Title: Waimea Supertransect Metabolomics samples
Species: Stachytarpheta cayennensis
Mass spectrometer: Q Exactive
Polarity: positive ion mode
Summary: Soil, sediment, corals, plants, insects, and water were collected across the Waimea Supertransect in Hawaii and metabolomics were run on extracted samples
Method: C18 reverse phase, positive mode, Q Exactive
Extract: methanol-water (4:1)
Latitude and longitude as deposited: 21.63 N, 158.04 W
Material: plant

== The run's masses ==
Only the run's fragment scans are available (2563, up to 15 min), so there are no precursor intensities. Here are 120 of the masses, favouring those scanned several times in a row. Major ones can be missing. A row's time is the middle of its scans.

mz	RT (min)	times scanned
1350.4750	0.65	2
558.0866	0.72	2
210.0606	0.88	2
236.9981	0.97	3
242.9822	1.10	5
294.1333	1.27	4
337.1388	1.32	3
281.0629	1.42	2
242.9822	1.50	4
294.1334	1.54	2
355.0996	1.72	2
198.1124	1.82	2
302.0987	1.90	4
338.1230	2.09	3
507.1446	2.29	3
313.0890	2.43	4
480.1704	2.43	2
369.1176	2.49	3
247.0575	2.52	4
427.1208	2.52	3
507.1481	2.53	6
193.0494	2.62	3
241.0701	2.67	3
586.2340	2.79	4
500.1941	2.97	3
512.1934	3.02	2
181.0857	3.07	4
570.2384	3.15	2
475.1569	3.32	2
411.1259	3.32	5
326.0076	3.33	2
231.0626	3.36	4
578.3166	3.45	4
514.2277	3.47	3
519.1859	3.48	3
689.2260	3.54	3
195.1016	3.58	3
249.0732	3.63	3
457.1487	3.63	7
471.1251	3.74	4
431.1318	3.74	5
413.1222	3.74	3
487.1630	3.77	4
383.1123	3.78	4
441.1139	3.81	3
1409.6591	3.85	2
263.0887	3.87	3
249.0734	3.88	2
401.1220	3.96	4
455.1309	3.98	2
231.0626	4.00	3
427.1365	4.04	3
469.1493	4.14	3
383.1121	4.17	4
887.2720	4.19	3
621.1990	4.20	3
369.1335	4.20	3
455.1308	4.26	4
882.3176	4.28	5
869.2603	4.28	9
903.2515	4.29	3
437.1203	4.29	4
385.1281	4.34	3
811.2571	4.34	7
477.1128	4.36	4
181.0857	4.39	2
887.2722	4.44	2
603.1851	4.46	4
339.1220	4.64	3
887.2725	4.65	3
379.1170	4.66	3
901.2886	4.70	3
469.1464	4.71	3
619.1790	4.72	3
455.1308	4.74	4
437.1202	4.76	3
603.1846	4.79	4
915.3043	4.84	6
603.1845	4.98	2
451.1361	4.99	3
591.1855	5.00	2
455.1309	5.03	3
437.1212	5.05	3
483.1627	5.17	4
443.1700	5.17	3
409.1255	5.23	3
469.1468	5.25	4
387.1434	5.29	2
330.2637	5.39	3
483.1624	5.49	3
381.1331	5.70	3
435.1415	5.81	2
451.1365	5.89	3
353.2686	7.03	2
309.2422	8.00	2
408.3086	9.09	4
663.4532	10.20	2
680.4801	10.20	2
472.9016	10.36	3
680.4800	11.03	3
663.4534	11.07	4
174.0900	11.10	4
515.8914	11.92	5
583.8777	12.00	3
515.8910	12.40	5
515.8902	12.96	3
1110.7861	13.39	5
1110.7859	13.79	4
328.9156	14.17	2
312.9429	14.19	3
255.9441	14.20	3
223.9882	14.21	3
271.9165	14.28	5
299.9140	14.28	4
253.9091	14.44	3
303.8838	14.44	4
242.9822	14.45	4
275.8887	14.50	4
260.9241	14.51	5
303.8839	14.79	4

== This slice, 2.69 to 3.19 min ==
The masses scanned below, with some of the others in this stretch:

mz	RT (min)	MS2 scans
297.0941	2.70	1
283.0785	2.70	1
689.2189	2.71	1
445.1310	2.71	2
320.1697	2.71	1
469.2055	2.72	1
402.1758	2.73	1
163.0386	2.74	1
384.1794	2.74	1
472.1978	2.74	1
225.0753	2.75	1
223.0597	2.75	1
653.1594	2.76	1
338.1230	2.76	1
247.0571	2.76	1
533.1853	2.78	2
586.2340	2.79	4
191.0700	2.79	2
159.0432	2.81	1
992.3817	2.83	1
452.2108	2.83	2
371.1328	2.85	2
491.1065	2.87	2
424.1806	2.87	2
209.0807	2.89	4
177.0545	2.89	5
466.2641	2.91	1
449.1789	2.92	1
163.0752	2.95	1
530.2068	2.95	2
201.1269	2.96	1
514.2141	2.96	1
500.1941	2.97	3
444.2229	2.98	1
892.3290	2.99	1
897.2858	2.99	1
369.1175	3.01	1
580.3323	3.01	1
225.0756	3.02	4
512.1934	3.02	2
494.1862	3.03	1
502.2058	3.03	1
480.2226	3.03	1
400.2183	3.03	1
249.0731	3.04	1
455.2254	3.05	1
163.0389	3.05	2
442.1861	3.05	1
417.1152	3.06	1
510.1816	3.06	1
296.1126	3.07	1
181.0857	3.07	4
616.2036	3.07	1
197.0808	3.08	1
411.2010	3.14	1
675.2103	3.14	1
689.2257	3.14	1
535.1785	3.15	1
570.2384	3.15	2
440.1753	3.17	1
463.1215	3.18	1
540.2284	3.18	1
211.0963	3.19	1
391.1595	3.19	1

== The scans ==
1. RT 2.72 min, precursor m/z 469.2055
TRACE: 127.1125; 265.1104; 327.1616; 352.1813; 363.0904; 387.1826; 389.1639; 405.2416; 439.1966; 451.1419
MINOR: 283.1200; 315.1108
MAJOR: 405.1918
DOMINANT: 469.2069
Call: Ion formula C23H33O10+; adduct and structure open. Possibly formed in the source.

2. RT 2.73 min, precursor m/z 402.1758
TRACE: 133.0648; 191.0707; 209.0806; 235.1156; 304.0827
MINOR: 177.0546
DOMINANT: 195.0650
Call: Tentative composition C18H28NO9+. Confidence 0.63.
Peaks:
  195.0650 C10H11O4+
  177.0546 C10H9O3+
  133.0648 C9H9O+

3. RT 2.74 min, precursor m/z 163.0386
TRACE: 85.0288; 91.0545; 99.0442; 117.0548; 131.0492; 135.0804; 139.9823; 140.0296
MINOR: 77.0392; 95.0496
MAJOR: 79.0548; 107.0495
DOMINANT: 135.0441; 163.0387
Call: Ion formula C9H7O3+; adduct and structure open. Confidence 1.00.
Peaks:
  163.0387 C9H7O3+ precursor
  135.0441 C8H7O2+ (CO lost)
  107.0495 C7H7O+ (C2O2 lost)
  79.0548 C6H7+ (C3O3 lost)
  77.0392 C6H5+ (C3H2O3 lost)

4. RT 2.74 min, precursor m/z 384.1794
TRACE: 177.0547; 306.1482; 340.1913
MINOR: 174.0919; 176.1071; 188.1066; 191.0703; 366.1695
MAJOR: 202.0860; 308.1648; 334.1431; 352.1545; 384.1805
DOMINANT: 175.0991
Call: Likely formula C22H25NO5 ([M+H]+, ion C22H26NO5+). Confidence 0.95.
Peaks:
  384.1805 C22H26NO5+ precursor
  366.1695 C22H24NO4+ (H2O lost)
  352.1545 C21H22NO4+ (CH4O lost)
  340.1913 C21H26NO3+ (CO2 lost)
  308.1648 C20H22NO2+ (C2H4O3 lost)
  202.0860 C12H12NO2+
  191.0703 C11H11O3+
  188.1066 C12H14NO+
  177.0547 C10H9O3+
  176.1071 C11H14NO+
  175.0991 C11H13NO+•
  174.0919 C11H12NO+

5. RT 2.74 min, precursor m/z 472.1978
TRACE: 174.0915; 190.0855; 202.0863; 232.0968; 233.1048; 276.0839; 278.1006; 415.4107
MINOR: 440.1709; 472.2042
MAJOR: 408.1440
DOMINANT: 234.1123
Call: Formula candidates: C25H30NO8+ 0.15. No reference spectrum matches.

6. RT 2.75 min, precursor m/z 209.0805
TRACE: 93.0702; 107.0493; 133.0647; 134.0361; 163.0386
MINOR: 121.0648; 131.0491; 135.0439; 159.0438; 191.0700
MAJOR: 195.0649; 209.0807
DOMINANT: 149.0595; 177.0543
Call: Ion formula C11H13O4+; adduct and structure open. Confidence 1.00.
Peaks:
  209.0807 C11H13O4+ precursor
  195.0649 C10H11O4+ (CH2 lost)
  191.0700 C11H11O3+ (H2O lost)
  177.0543 C10H9O3+ (CH4O lost)
  163.0386 C9H7O3+ (C2H6O lost)
  159.0438 C10H7O2+
  149.0595 C9H9O2+ (C2H4O2 lost)
  135.0439 C8H7O2+ (C3H6O2 lost)
  133.0647 C9H9O+ (C2H4O3 lost)
  131.0491 C9H7O+ (C2H6O3 lost)
  121.0648 C8H9O+ (C3H4O3 lost)
  107.0493 C7H7O+
  93.0702 C7H9+

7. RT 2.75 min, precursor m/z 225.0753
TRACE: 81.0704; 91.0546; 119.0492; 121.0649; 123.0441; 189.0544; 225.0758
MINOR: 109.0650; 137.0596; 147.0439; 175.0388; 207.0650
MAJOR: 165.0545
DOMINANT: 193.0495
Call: Ion formula C11H13O5+; adduct and structure open. Confidence 1.00.
Peaks:
  225.0758 C11H13O5+ precursor
  207.0650 C11H11O4+ (H2O lost)
  193.0495 C10H9O4+ (CH4O lost)
  175.0388 C10H7O3+
  165.0545 C9H9O3+ (C2H4O2 lost)
  147.0439 C9H7O2+ (C2H6O3 lost)
  137.0596 C8H9O2+ (C3H4O3 lost)
  121.0649 C8H9O+
  119.0492 C8H7O+
  109.0650 C7H9O+
  91.0546 C7H7+
  81.0704 C6H9+

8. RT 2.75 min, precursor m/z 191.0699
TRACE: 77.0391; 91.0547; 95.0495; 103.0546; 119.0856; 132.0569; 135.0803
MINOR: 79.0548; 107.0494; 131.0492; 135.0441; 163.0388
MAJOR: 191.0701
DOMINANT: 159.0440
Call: Ion formula C11H11O3+; adduct and structure open. Confidence 1.00.
Peaks:
  191.0701 C11H11O3+ precursor
  163.0388 C9H7O3+ (C2H4 lost)
  159.0440 C10H7O2+ (CH4O lost)
  135.0441 C8H7O2+ (C3H4O lost)
  131.0492 C9H7O+ (C2H4O2 lost)
  119.0856 C9H11+ (C2O3 lost)
  107.0494 C7H7O+ (C4H4O2 lost)
  103.0546 C8H7+ (C3H4O3 lost)
  95.0495 C6H7O+ (C5H4O2 lost)
  79.0548 C6H7+
  77.0391 C6H5+

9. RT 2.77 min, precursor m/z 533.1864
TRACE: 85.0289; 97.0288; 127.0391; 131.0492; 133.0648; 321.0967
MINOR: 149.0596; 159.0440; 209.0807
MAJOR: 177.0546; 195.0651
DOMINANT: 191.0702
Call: Ion formula C23H33O14+; adduct and structure open. Confidence 1.00.
Possible structures (probability):
  5% COC(=O)C1=COC(OC2OC(COC3OC(CO)C(O)C(O)C3O)C(O)C(O)C2O)C2C1C=CC2(C)O as [M+H-H2O]+ (in silico)
  4% COC(=O)C1=COC(OC2OC(CO)C(O)C(O)C2O)C2C1C=CC2(C)OC1OC(CO)C(O)C(O)C1O as [M+H-H2O]+ (in silico)
  3% COC(=O)C1=COC(OC2OC(COC(C)=O)C(O)C(O)C2O)C2C1C(OC(C)=O)CC2(C)OC(C)=O as [M+H]+
  88% none of these
Peaks:
  209.0807 C11H13O4+
  195.0651 C10H11O4+
  191.0702 C11H11O3+
  177.0546 C10H9O3+
  159.0440 C10H7O2+
  149.0596 C9H9O2+
  133.0648 C9H9O+
  85.0289 C4H5O2+

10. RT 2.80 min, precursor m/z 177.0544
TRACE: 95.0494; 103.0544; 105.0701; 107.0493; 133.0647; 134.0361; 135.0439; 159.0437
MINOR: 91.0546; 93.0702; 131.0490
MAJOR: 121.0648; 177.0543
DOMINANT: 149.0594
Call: Ion formula C10H9O3+; adduct and structure open. Confidence 1.00.
Peaks:
  177.0543 C10H9O3+ precursor
  159.0437 C10H7O2+ (H2O lost)
  149.0594 C9H9O2+ (CO lost)
  135.0439 C8H7O2+ (C2H2O lost)
  131.0490 C9H7O+ (CH2O2 lost)
  121.0648 C8H9O+ (C2O2 lost)
  95.0494 C6H7O+ (C4H2O2 lost)
  93.0702 C7H9+ (C3O3 lost)
  91.0546 C7H7+ (C3H2O3 lost)

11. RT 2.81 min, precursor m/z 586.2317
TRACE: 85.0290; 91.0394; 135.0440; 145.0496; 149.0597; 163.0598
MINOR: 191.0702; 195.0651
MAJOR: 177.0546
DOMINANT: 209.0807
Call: Likely formula C23H36O16 ([M+NH4]+, ion C23H40NO16+). Confidence 0.99.
Possible structures for C23H36O16 [M+NH4]+ (probability):
  12% COC(=O)C1=COC(OC2OC(COC3OC(CO)C(O)C(O)C3O)C(O)C(O)C2O)C2C(C)(O)CCC12O
  6% COC(=O)C1=COC(OC2OC(COC3OC(CO)C(O)C(O)C3O)C(O)C(O)C2O)C2C(C)C(O)CC12O
  82% none of these
Peaks:
  209.0807 C11H13O4+
  195.0651 C10H11O4+
  191.0702 C11H11O3+
  177.0546 C10H9O3+
  149.0597 C9H9O2+

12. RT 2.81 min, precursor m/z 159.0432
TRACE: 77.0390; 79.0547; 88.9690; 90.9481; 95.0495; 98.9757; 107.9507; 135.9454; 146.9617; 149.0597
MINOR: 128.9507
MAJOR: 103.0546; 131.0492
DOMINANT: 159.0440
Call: Tentative composition C10H7O2+. Confidence 0.76.
Peaks:
  159.0440 C10H7O2+ precursor
  131.0492 C9H7O+ (CO lost)
  103.0546 C8H7+ (C2O2 lost)
  77.0390 C6H5+ (C4H2O2 lost)

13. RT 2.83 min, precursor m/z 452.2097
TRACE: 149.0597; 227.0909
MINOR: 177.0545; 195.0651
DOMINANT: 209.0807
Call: Ion formula C17H35NNaO11+; adduct and structure open. Another ion of the same compound would help confirm this. Confidence 0.91.
Peaks:
  209.0807 C11H13O4+
  195.0651 C10H11O4+
  177.0545 C10H9O3+
  149.0597 C9H9O2+

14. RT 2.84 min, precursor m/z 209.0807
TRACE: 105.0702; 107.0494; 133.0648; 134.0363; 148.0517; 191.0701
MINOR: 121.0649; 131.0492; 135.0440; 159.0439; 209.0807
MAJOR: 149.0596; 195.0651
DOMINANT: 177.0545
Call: Ion formula C11H13O4+; adduct and structure open. Possibly formed in the source. Confidence 1.00.
Peaks:
  209.0807 C11H13O4+ precursor
  195.0651 C10H11O4+ (CH2 lost)
  191.0701 C11H11O3+ (H2O lost)
  177.0545 C10H9O3+ (CH4O lost)
  159.0439 C10H7O2+
  149.0596 C9H9O2+ (C2H4O2 lost)
  135.0440 C8H7O2+ (C3H6O2 lost)
  133.0648 C9H9O+ (C2H4O3 lost)
  131.0492 C9H7O+ (C2H6O3 lost)
  121.0649 C8H9O+ (C3H4O3 lost)
  107.0494 C7H7O+

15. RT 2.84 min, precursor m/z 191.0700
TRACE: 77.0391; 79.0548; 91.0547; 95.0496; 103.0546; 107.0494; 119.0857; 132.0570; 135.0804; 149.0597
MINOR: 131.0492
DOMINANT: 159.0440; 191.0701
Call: Level 3: related to the [M+H-H2O]+ ion of Sinapyl alcohol, COc1cc(C=CCO)cc(OC)c1O, with -H2 (-2.0157 Da). 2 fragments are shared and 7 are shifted. That gives C11H11O3+. The formula is firmer than the structure.
Peaks:
  191.0701 C11H11O3+ precursor
  159.0440 C10H7O2+ (CH4O lost)
  149.0597 C9H9O2+ (C2H2O lost)
  135.0804 C9H11O+ (C2O2 lost)
  131.0492 C9H7O+ (C2H4O2 lost)
  119.0857 C9H11+ (C2O3 lost)
  107.0494 C7H7O+ (C4H4O2 lost)
  103.0546 C8H7+ (C3H4O3 lost)
  95.0496 C6H7O+ (C5H4O2 lost)
  91.0547 C7H7+
  79.0548 C6H7+
  77.0391 C6H5+

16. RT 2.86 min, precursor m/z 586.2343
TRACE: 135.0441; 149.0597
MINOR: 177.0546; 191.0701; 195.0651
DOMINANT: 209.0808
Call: Likely formula C23H36O16 ([M+NH4]+, ion C23H40NO16+). Confidence 0.99.
Possible structures for C23H36O16 [M+NH4]+ (probability):
  12% COC(=O)C1=COC(OC2OC(COC3OC(CO)C(O)C(O)C3O)C(O)C(O)C2O)C2C(C)(O)CCC12O
  6% COC(=O)C1=COC(OC2OC(COC3OC(CO)C(O)C(O)C3O)C(O)C(O)C2O)C2C(C)C(O)CC12O
  82% none of these
Peaks:
  209.0808 C11H13O4+
  195.0651 C10H11O4+
  191.0701 C11H11O3+
  177.0546 C10H9O3+
  149.0597 C9H9O2+

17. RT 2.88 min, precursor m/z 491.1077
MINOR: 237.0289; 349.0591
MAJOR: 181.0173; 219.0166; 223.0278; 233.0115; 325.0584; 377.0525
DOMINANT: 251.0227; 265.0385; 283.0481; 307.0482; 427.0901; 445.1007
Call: Reads as metal adduct ion. Confidence 0.52.

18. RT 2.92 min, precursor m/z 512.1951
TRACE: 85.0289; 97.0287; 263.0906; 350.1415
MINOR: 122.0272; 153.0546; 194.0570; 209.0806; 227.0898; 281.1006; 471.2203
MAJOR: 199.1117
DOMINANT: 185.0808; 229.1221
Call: Tentative composition C24H34NO9S+. Confidence 0.61.
Peaks:
  350.1415 C18H24NO4S+
  281.1006 C18H17OS+
  229.1221 C15H17O2+
  227.0898 C15H15S+
  209.0806 C11H13O4+
  199.1117 C14H15O+
  194.0570 C10H10O4+•
  185.0808 C9H13O4+
  153.0546 C8H9O3+
  122.0272 C3H8NO2S+
  97.0287 C5H5O2+
  85.0289 C4H5O2+

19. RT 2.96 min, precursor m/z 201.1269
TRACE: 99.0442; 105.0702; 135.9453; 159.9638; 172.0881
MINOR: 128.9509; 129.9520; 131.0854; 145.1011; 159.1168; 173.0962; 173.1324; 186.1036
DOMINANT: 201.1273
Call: Ion formula C14H17O+; adduct and structure open. Confidence 0.99.
Peaks:
  201.1273 C14H17O+ precursor
  186.1036 C13H14O+•
  173.1324 C13H17+ (CO lost)
  173.0962 C12H13O+ (C2H4 lost)
  172.0881 C12H12O+•
  159.1168 C12H15+ (C2H2O lost)
  145.1011 C11H13+ (C3H4O lost)
  131.0854 C10H11+ (C4H6O lost)
  105.0702 C8H9+ (C6H8O lost)

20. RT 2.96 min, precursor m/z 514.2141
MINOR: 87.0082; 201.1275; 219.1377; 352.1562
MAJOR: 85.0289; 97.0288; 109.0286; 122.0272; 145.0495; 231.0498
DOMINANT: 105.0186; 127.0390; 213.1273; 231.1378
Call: Likely formula C20H32O14 ([M+NH4]+, ion C20H36NO14+). Confidence 0.95.
Peaks:
  231.1378 C15H19O2+
  231.0498 C9H11O7+
  219.1377 C14H19O2+
  213.1273 C15H17O+
  201.1275 C14H17O+
  145.0495 C6H9O4+
  127.0390 C6H7O3+
  109.0286 C6H5O2+
  105.0186 C3H5O4+
  97.0288 C5H5O2+
  87.0082 C3H3O3+
  85.0289 C4H5O2+

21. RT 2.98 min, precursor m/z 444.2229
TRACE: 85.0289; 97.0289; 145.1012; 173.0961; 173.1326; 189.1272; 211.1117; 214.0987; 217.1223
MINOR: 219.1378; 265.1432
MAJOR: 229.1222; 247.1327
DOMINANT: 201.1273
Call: Likely formula C21H30O9 ([M+NH4]+, ion C21H34NO9+). Confidence 0.99.
Peaks:
  265.1432 C15H21O4+
  247.1327 C15H19O3+
  229.1222 C15H17O2+
  219.1378 C14H19O2+
  217.1223 C14H17O2+
  211.1117 C15H15O+
  201.1273 C14H17O+
  189.1272 C13H17O+
  173.1326 C13H17+
  173.0961 C12H13O+
  85.0289 C4H5O2+

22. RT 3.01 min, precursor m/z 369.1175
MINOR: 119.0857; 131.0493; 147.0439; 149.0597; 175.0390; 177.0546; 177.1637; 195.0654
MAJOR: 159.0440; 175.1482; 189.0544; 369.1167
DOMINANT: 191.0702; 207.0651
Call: Ion C17H21O9+; neutral C17H20O9, RDBE 8; structure open.
Peaks:
  369.1167 C17H21O9+ precursor
  207.0651 C11H11O4+
  195.0654 C10H11O4+
  191.0702 C11H11O3+
  189.0544 C11H9O3+
  177.0546 C10H9O3+
  175.1482 C13H19+
  175.0390 C10H7O3+
  159.0440 C10H7O2+
  149.0597 C9H9O2+
  147.0439 C9H7O2+
  131.0493 C9H7O+
  119.0857 C9H11+

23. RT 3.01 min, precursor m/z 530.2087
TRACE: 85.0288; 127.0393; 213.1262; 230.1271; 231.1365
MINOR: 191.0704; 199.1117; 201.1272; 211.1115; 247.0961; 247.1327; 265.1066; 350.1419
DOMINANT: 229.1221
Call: By mass alone: 127.0393 C6H7O3+, 85.0288 C4H5O2+. Formula: undetermined. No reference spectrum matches.

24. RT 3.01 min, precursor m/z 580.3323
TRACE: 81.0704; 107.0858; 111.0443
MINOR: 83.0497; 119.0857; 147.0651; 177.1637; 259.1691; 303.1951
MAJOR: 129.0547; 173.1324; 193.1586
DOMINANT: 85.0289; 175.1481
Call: Likely formula C27H46O12 ([M+NH4]+, ion C27H50NO12+). Confidence 0.99.
Peaks:
  303.1951 C19H27O3+
  259.1691 C17H23O2+
  193.1586 C13H21O+
  177.1637 C13H21+
  175.1481 C13H19+
  173.1324 C13H17+
  147.0651 C6H11O4+
  129.0547 C6H9O3+
  119.0857 C9H11+
  111.0443 C6H7O2+
  107.0858 C8H11+
  85.0289 C4H5O2+
  83.0497 C5H7O+
  81.0704 C6H9+

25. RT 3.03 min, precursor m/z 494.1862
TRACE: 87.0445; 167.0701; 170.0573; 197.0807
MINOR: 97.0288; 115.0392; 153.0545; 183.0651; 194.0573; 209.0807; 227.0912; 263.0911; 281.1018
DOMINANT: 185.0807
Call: Likely formula C20H28O13 ([M+NH4]+, ion C20H32NO13+). Confidence 1.00.
Peaks:
  281.1018 C14H17O6+
  263.0911 C14H15O5+
  227.0912 C11H15O5+
  209.0807 C11H13O4+
  197.0807 C10H13O4+
  194.0573 C10H10O4+•
  185.0807 C9H13O4+
  183.0651 C9H11O4+
  167.0701 C9H11O3+
  153.0545 C8H9O3+
  115.0392 C5H7O3+
  97.0288 C5H5O2+
  87.0445 C4H7O2+

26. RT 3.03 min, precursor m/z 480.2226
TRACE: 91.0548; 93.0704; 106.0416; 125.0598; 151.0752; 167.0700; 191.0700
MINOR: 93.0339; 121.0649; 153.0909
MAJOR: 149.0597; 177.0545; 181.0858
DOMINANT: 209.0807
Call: Likely formula C24H30O9 ([M+NH4]+, ion C24H34NO9+). Confidence 0.97.
Peaks:
  209.0807 C11H13O4+
  181.0858 C10H13O3+
  177.0545 C10H9O3+
  153.0909 C9H13O2+
  149.0597 C9H9O2+
  125.0598 C7H9O2+
  121.0649 C8H9O+
  93.0339 C6H5O+

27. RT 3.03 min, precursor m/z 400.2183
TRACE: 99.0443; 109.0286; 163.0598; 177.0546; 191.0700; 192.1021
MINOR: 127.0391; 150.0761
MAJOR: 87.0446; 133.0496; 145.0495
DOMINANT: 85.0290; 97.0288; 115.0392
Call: Likely formula C16H30O10 ([M+NH4]+, ion C16H34NO10+). Confidence 0.98.
Possible structures for C16H30O10 [M+NH4]+ (probability):
  13% CC(C)CCOC1OC(COC2OCC(O)C(O)C2O)C(O)C(O)C1O
  7% CCCCCOC1OC(COC2OCC(O)C(O)C2O)C(O)C(O)C1O (in silico)
  80% none of these
Peaks:
  192.1021 C11H14NO2+
  177.0546 C10H9O3+
  163.0598 C6H11O5+
  150.0761 C5H12NO4+
  145.0495 C6H9O4+
  133.0496 C5H9O4+
  127.0391 C6H7O3+
  115.0392 C5H7O3+
  109.0286 C6H5O2+
  99.0443 C5H7O2+
  97.0288 C5H5O2+
  87.0446 C4H7O2+
  85.0290 C4H5O2+

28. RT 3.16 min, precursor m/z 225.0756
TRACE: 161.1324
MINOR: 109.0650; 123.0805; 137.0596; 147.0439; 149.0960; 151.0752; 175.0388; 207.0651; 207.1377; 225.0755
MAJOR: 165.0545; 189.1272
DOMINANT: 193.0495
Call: Likely formula C11H12O5 ([M+H]+, ion C11H13O5+). Confidence 0.82.
Possible structures for C11H12O5 [M+H]+ (probability):
  7% COC1OC(=O)c2c(O)c(C)c(O)c(C)c21 (in silico)
  6% COC(=O)C1=COC2OCC34OC3CC1C24
  4% COC(=O)c1c(C)cc(=O)c(O)c(O)c1C
  83% none of these
Peaks:
  225.0755 C11H13O5+ precursor
  207.0651 C11H11O4+ (H2O lost)
  193.0495 C10H9O4+ (CH4O lost)
  175.0388 C10H7O3+
  165.0545 C9H9O3+ (C2H4O2 lost)
  151.0752 C9H11O2+ (C2H2O3 lost)
  147.0439 C9H7O2+ (C2H6O3 lost)
  137.0596 C8H9O2+ (C3H4O3 lost)
  123.0805 C8H11O+
  109.0650 C7H9O+

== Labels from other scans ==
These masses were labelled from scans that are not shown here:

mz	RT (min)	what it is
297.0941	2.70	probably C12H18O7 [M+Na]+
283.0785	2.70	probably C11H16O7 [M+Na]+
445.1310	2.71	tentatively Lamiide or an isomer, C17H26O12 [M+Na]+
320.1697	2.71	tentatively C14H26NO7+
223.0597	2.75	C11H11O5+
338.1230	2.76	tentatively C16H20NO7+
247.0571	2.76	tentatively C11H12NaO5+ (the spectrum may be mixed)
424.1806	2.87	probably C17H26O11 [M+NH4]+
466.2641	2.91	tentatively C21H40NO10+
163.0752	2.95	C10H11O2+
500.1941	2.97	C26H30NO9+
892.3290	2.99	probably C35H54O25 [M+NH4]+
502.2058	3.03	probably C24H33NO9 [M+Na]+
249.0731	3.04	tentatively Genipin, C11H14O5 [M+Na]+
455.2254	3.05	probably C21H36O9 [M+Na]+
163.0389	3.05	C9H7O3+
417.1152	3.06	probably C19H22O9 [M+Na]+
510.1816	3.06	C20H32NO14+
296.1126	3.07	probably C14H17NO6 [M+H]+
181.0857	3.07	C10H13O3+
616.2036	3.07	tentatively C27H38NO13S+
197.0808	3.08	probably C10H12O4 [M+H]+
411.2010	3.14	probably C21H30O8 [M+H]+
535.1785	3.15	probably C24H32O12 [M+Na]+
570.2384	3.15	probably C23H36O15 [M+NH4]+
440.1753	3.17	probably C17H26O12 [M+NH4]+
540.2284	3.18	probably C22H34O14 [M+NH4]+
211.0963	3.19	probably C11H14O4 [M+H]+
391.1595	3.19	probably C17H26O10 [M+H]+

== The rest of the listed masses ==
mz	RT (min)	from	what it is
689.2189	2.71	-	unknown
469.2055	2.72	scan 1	probably C23H33O10+
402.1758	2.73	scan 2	tentatively C18H28NO9+
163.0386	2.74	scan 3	C9H7O3+
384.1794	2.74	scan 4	probably C22H25NO5 [M+H]+
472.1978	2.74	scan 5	unknown
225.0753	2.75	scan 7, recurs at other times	C11H13O5+ (perhaps background, or a peak's tail)
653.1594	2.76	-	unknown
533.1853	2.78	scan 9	C23H33O14+
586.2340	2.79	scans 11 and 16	probably C23H36O16 [M+NH4]+
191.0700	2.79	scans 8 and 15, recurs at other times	C11H11O3+ (perhaps background, or a peak's tail)
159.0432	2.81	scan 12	tentatively C10H7O2+
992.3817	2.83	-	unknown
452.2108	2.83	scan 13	probably C17H35NNaO11+
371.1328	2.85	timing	probably [M+H-2H2O]+ of the molecule that gives 424.1806 (C17H26O11)
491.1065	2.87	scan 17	probably a metal adduct ion
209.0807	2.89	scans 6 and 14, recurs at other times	C11H13O4+ (perhaps background, or a peak's tail)
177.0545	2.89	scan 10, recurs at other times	C10H9O3+ (perhaps background, or a peak's tail)
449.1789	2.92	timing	probably [M+Na]+ of the molecule that gives 444.2229 (C21H30O9)
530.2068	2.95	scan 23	unknown
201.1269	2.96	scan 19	C14H17O+
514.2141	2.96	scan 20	probably C20H32O14 [M+NH4]+
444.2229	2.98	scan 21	probably C21H30O9 [M+NH4]+
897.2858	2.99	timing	probably [M+Na]+ of the molecule that gives 892.3290 (C35H54O25)
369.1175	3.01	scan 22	C17H21O9+
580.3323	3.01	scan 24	probably C27H46O12 [M+NH4]+
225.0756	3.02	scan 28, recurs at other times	probably C11H12O5 [M+H]+ (perhaps background, or a peak's tail)
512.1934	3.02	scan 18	tentatively C24H34NO9S+
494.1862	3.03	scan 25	probably C20H28O13 [M+NH4]+
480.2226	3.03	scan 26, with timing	probably [M+H]+ of the molecule that gives 502.2058 (C24H33NO9)
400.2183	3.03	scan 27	probably C16H30O10 [M+NH4]+
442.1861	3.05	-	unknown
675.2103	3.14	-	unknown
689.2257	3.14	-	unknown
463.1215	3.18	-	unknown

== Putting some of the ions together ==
- At 2.87 min, 2 masses probably come from one molecule, C17H26O11: 424.1806 [M+NH4]+ and 371.1328 [M+H-2H2O]+.
- At 2.98 min, 2 masses probably come from one molecule, C21H30O9: 444.2229 [M+NH4]+ and 449.1789 [M+Na]+.
- At 2.99 min, 2 masses probably come from one molecule, C35H54O25: 892.3290 [M+NH4]+ and 897.2858 [M+Na]+.
- At 3.03 min, 2 masses probably come from one molecule, C24H33NO9: 502.2058 [M+Na]+ and 480.2226 [M+H]+.